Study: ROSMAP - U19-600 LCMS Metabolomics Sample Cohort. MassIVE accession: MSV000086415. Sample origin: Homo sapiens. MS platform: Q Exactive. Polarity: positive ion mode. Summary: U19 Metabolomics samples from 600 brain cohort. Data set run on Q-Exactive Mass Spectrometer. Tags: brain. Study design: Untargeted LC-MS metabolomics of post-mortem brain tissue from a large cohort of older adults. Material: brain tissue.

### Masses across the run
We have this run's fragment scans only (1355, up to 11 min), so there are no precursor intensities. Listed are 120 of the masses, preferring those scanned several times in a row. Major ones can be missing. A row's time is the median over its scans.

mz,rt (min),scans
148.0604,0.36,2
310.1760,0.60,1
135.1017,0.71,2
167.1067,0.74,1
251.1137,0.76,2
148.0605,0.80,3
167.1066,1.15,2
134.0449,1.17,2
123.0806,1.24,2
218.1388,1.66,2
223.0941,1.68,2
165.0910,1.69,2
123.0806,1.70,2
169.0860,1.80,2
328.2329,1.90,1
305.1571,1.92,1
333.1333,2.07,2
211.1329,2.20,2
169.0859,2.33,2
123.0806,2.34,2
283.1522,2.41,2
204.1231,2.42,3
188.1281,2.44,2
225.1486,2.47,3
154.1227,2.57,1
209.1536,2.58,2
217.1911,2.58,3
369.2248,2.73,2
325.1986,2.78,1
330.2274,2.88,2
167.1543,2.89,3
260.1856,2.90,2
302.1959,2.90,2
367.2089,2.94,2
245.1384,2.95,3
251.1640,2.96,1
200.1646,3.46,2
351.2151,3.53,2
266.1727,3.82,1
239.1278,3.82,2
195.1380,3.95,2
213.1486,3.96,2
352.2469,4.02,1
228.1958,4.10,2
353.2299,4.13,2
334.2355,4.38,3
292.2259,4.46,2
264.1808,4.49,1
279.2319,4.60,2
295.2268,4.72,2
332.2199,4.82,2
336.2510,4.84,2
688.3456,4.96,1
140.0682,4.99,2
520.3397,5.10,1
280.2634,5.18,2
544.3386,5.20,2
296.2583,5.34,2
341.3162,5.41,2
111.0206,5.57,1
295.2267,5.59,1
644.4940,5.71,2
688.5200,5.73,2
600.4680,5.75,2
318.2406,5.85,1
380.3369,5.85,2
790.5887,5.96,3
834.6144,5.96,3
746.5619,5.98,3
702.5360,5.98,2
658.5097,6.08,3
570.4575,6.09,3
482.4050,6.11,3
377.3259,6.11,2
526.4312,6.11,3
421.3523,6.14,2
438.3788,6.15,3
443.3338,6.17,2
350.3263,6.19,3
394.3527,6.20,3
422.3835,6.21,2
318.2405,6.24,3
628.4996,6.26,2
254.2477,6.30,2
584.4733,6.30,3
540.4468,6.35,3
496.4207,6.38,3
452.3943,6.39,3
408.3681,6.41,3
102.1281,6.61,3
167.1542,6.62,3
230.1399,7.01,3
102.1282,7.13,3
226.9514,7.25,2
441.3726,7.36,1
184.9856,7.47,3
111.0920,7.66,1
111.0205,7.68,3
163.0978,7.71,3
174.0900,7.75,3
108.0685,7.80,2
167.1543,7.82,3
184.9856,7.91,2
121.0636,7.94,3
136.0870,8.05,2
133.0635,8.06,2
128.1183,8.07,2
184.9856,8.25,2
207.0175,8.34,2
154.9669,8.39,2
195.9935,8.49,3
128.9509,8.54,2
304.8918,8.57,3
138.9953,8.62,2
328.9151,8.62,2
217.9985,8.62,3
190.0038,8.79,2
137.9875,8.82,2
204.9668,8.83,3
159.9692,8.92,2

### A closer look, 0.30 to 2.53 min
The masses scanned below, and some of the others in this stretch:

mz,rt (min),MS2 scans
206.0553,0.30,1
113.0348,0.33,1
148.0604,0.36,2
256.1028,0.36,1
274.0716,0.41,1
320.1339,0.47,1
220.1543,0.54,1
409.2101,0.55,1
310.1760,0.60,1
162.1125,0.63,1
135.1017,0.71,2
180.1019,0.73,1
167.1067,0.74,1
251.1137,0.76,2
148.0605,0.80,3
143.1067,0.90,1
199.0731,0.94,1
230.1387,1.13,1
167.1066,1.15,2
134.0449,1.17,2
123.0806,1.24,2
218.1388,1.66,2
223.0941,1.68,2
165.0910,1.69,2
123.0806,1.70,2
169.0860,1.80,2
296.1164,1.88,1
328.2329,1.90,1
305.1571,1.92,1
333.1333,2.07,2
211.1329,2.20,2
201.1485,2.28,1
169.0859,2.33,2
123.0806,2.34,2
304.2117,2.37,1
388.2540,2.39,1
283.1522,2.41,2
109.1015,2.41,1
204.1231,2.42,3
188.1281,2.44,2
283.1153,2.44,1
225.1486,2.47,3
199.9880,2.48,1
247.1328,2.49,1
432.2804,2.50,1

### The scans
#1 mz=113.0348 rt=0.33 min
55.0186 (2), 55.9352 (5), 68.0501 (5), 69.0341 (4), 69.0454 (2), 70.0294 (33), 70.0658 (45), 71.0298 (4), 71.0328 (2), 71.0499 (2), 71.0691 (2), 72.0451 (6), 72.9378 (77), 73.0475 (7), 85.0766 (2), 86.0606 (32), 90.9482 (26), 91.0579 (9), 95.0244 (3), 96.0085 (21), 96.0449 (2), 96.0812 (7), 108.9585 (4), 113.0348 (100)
Tentative composition C4H5N2O2+. Much of the strong signal is not assigned to this ion.

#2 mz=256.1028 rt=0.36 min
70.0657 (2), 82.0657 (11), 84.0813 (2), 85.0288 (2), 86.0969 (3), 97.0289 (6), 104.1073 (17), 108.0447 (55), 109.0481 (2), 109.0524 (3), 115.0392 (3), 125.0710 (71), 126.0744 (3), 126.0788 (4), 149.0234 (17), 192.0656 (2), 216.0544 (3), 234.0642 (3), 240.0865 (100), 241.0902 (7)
Composition C8H18NO8+; not identified further. This scan alone may not settle the call. Much of the strong signal is not assigned to this ion.

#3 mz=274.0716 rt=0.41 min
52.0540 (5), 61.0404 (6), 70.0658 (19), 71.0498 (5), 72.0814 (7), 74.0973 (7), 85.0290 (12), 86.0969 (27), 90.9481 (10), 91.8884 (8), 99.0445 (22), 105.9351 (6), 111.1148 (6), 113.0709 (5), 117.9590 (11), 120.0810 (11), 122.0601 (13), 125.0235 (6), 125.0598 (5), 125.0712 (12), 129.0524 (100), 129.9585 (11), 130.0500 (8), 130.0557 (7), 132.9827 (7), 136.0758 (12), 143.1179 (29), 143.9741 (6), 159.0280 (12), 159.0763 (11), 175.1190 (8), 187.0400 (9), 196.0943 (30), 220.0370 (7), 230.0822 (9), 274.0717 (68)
By mass alone: 159.0763 C6H11N2O3+, 136.0758 C8H10NO+, 125.0712 C6H9N2O+, 125.0598 C7H9O2+, 125.0235 C6H5O3+, 122.0601 C7H8NO+, 120.0810 C8H10N+, 113.0709 C5H9N2O+, 99.0445 C5H7O2+, 85.0290 C4H5O2+. No formula scored well. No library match.

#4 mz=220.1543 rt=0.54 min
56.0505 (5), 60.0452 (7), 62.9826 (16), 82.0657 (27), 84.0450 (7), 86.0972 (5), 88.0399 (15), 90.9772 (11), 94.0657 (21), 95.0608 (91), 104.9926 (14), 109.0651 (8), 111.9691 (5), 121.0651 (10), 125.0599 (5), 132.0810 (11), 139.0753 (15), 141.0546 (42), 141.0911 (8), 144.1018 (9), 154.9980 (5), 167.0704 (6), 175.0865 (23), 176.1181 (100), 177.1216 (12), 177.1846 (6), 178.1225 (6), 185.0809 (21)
Tentative composition C10H22NO4+. This scan alone may not settle the call. Much of the strong signal is not assigned to this ion.

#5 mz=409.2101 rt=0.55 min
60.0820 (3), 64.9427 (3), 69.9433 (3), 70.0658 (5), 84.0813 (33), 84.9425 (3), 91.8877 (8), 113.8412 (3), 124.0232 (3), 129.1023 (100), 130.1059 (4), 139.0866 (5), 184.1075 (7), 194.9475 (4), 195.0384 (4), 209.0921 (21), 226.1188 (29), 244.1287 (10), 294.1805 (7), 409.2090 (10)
By mass alone: 139.0866 C7H11N2O+, 129.1023 C6H13N2O+, 84.0813 C5H10N+, 70.0658 C4H8N+. Possible markers: 84.0813 (lysine or pipecolate immonium). No formula scored well. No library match.

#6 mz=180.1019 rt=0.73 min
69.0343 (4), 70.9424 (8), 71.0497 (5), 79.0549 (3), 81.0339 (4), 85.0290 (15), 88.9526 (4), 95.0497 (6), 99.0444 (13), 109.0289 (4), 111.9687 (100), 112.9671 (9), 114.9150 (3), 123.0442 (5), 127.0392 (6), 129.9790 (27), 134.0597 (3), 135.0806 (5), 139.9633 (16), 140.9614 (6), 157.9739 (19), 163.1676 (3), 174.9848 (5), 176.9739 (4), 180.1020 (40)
Tentative composition C10H14NO2+. Much of the strong signal is not assigned to this ion.

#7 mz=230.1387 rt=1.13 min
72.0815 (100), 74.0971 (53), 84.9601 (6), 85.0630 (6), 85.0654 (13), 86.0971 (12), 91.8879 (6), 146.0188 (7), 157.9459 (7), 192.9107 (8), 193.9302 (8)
C11H20NO4+; most likely C11H19NO4 as [M+H]+. No structure assigned. Estimated probability 0.87. Class: Carboxylic acids and derivatives.
Fragment ions:
  86.0971 C5H12N+
  85.0654 C5H9O+
  74.0971 C4H12N+
  72.0815 C4H10N+

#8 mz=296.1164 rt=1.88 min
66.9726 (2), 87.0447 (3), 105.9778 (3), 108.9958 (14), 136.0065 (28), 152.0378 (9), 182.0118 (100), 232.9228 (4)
C11H22NO6S+; most likely C11H21NO6S as [M+H]+. No structure assigned. Estimated probability 0.89. Class: Carboxylic acids and derivatives.
Possible structures for C11H21NO6S [M+H]+ (probability):
  CCCCCC(=O)CC(NCCS(=O)(=O)O)C(=O)O (in silico), p=19%
  not listed, p=81%
Fragment ions:
  182.0118 C4H8NO5S+
  152.0378 C4H10NO3S+
  136.0065 C3H6NO3S+
  108.9958 C2H5O3S+

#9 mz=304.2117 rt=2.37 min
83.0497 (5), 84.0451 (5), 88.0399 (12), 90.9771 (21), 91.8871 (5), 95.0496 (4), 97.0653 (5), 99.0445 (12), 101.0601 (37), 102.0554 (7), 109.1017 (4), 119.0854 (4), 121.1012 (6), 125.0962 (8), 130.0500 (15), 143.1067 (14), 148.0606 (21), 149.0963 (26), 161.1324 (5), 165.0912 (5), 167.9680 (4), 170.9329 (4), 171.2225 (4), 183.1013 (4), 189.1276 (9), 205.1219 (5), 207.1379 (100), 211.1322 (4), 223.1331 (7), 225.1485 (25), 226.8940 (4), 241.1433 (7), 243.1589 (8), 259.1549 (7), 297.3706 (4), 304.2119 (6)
Tentative composition C15H30NO5+. Estimated probability 0.81.
Fragment ions:
  304.2119 C15H30NO5+ precursor
  259.1549 C13H23O5+ (C2H7N lost)
  243.1589 C13H23O4+ (C2H7NO lost)
  241.1433 C13H21O4+
  225.1485 C13H21O3+
  223.1331 C13H19O3+
  207.1379 C13H19O2+
  205.1219 C13H17O2+
  189.1276 C13H17O+
  165.0912 C10H13O2+
  161.1324 C12H17+
  149.0963 C10H13O+
  143.1067 C8H15O2+
  125.0962 C8H13O+
  121.1012 C9H13+
  119.0854 C9H11+
  101.0601 C5H9O2+
  99.0445 C5H7O2+
  97.0653 C6H9O+
  83.0497 C5H7O+

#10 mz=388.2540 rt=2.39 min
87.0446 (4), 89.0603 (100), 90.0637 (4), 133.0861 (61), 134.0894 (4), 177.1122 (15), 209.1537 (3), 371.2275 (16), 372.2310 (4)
[M+NH4]+ of C16H34O9, probably Octaethylene glycol, OCCOCCOCCOCCOCCOCCOCCOCCO. Estimated probability 0.90. Class: Organooxygen compounds.
Possible structures for C16H34O9 [M+NH4]+ (probability):
  Octaethylene glycol, OCCOCCOCCOCCOCCOCCOCCOCCO, p=90%
  not listed, p=10%
Fragment ions:
  371.2275 C16H35O9+ (NH3 lost)
  177.1122 C8H17O4+
  133.0861 C6H13O3+
  89.0603 C4H9O2+

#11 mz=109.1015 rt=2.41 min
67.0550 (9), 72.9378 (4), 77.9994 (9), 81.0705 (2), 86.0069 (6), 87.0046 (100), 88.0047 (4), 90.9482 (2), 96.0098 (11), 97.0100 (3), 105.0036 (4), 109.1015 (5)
Composition C8H13+; not identified further. This scan alone may not settle the call. Much of the strong signal is not assigned to this ion.

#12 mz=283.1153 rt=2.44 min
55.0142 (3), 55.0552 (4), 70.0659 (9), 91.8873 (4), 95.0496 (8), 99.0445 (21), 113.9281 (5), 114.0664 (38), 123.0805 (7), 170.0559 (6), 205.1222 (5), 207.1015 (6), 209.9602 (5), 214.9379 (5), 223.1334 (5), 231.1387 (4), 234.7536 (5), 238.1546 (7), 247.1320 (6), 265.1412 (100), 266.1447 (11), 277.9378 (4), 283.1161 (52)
Composition C12H20NaO6+; not identified further. Another ion of the same compound would help confirm this.

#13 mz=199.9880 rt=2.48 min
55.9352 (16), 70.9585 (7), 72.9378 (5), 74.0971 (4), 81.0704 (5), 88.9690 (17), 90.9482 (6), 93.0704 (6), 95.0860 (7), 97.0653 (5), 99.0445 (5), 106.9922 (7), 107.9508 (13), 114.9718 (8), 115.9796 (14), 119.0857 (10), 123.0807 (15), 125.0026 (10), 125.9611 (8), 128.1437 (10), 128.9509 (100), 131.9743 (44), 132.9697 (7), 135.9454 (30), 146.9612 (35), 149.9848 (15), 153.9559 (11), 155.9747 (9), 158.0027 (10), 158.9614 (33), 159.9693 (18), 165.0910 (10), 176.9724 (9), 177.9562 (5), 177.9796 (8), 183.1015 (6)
Reads as inorganic or metal-containing ion. Estimated probability 0.80.

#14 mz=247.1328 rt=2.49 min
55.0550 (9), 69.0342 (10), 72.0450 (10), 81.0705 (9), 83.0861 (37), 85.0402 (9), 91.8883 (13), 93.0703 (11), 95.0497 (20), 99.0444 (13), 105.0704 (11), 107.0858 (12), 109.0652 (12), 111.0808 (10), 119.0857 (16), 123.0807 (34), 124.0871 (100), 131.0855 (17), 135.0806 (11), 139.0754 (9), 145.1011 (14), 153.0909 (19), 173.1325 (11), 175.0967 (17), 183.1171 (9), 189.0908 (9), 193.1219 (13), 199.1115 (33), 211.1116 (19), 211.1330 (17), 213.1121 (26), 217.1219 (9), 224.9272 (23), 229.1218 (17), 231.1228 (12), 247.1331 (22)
Composition C15H19O3+; not identified further. Estimated probability 0.99.
Fragment ions:
  247.1331 C15H19O3+ precursor
  229.1218 C15H17O2+ (H2O lost)
  217.1219 C14H17O2+ (CH2O lost)
  211.1116 C15H15O+ (2 H2O lost)
  199.1115 C14H15O+ (CH4O2 lost)
  193.1219 C12H17O2+ (C3H2O lost)
  189.0908 C12H13O2+ (C3H6O lost)
  183.1171 C14H15+ (CH2O2 + H2O lost)
  173.1325 C13H17+ (C2H2O3 lost)
  153.0909 C9H13O2+ (C6H6O lost)
  145.1011 C11H13+
  139.0754 C8H11O2+
  135.0806 C9H11O+
  131.0855 C10H11+
  123.0807 C8H11O+
  119.0857 C9H11+
  111.0808 C7H11O+
  109.0652 C7H9O+
  107.0858 C8H11+
  105.0704 C8H9+
  99.0444 C5H7O2+
  95.0497 C6H7O+
  93.0703 C7H9+
  83.0861 C6H11+
  81.0705 C6H9+
  69.0342 C4H5O+
  55.0550 C4H7+

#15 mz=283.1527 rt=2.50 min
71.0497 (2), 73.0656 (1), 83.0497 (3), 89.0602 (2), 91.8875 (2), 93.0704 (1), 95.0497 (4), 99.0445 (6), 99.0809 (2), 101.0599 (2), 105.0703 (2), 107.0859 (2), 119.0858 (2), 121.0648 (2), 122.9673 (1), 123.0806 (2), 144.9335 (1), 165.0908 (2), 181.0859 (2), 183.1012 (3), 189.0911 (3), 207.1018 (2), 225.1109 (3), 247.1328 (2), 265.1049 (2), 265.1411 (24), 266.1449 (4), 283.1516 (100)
By mass alone: 123.0806 C8H11O+, 121.0648 C8H9O+, 119.0858 C9H11+, 107.0859 C8H11+, 105.0703 C8H9+, 101.0599 C5H9O2+, 99.0809 C6H11O+, 99.0445 C5H7O2+, 95.0497 C6H7O+, 93.0704 C7H9+, 89.0602 C4H9O2+, 83.0497 C5H7O+, 71.0497 C4H7O+. No formula scored well. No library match.

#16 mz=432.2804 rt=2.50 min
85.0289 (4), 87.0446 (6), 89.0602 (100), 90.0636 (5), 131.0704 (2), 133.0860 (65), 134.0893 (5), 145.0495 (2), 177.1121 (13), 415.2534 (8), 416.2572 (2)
[M+NH4]+ of C18H38O10, probably Nonaethylene glycol, OCCOCCOCCOCCOCCOCCOCCOCCOCCO. Estimated probability 0.87.
Possible structures for C18H38O10 [M+NH4]+ (probability):
  Nonaethylene glycol, OCCOCCOCCOCCOCCOCCOCCOCCOCCO, p=87%
  not listed, p=13%
Fragment ions:
  177.1121 C8H17O4+
  133.0860 C6H13O3+
  89.0602 C4H9O2+
  87.0446 C4H7O2+

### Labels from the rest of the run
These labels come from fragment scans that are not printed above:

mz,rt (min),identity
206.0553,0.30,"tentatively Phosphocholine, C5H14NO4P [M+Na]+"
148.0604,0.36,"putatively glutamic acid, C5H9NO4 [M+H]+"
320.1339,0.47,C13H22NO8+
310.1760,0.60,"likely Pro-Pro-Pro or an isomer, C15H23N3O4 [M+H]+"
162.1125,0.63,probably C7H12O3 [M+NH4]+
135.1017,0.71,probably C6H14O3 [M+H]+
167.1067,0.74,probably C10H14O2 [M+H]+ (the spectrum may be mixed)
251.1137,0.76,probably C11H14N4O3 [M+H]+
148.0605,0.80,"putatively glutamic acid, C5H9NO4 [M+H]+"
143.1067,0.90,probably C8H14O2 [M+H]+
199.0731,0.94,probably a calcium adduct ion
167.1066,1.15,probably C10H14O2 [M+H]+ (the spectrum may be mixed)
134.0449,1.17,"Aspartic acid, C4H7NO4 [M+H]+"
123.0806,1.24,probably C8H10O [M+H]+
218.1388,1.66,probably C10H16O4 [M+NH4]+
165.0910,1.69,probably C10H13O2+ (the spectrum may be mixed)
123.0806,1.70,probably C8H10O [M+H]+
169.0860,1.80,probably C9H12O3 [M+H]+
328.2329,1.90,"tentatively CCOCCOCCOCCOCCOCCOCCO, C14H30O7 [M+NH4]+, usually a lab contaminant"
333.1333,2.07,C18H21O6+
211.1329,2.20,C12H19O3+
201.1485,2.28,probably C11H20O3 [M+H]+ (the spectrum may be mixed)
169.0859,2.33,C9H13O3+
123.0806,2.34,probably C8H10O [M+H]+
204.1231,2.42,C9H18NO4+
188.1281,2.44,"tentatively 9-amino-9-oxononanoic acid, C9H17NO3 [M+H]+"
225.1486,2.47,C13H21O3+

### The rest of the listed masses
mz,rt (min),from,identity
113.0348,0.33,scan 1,tentatively C4H5N2O2+ (the spectrum may be mixed)
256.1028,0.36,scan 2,probably C8H18NO8+ (the spectrum may be mixed)
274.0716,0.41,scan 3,no label
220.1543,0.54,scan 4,tentatively C10H22NO4+ (the spectrum may be mixed)
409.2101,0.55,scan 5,no label
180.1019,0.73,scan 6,tentatively C10H14NO2+ (the spectrum may be mixed)
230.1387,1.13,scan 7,probably C11H19NO4 [M+H]+
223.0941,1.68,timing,probably [M+Na]+ of the molecule that gives 218.1388 (C10H16O4)
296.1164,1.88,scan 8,probably C11H21NO6S [M+H]+
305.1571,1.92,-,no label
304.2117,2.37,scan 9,tentatively C15H30NO5+
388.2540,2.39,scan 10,"likely Octaethylene glycol, C16H34O9 [M+NH4]+, usually a lab contaminant"
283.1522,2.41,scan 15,no label
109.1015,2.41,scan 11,probably C8H13+ (the spectrum may be mixed)
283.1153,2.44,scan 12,probably C12H20NaO6+
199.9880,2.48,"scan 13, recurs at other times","probably an inorganic or metal-containing ion (perhaps background, or a peak's tail)"
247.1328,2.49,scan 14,C15H19O3+
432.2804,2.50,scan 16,"likely Nonaethylene glycol, C18H38O10 [M+NH4]+, usually a lab contaminant"

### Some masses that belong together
- At 1.66 min, 2 masses probably come from one molecule, C10H16O4: 218.1388 [M+NH4]+ and 223.0941 [M+Na]+.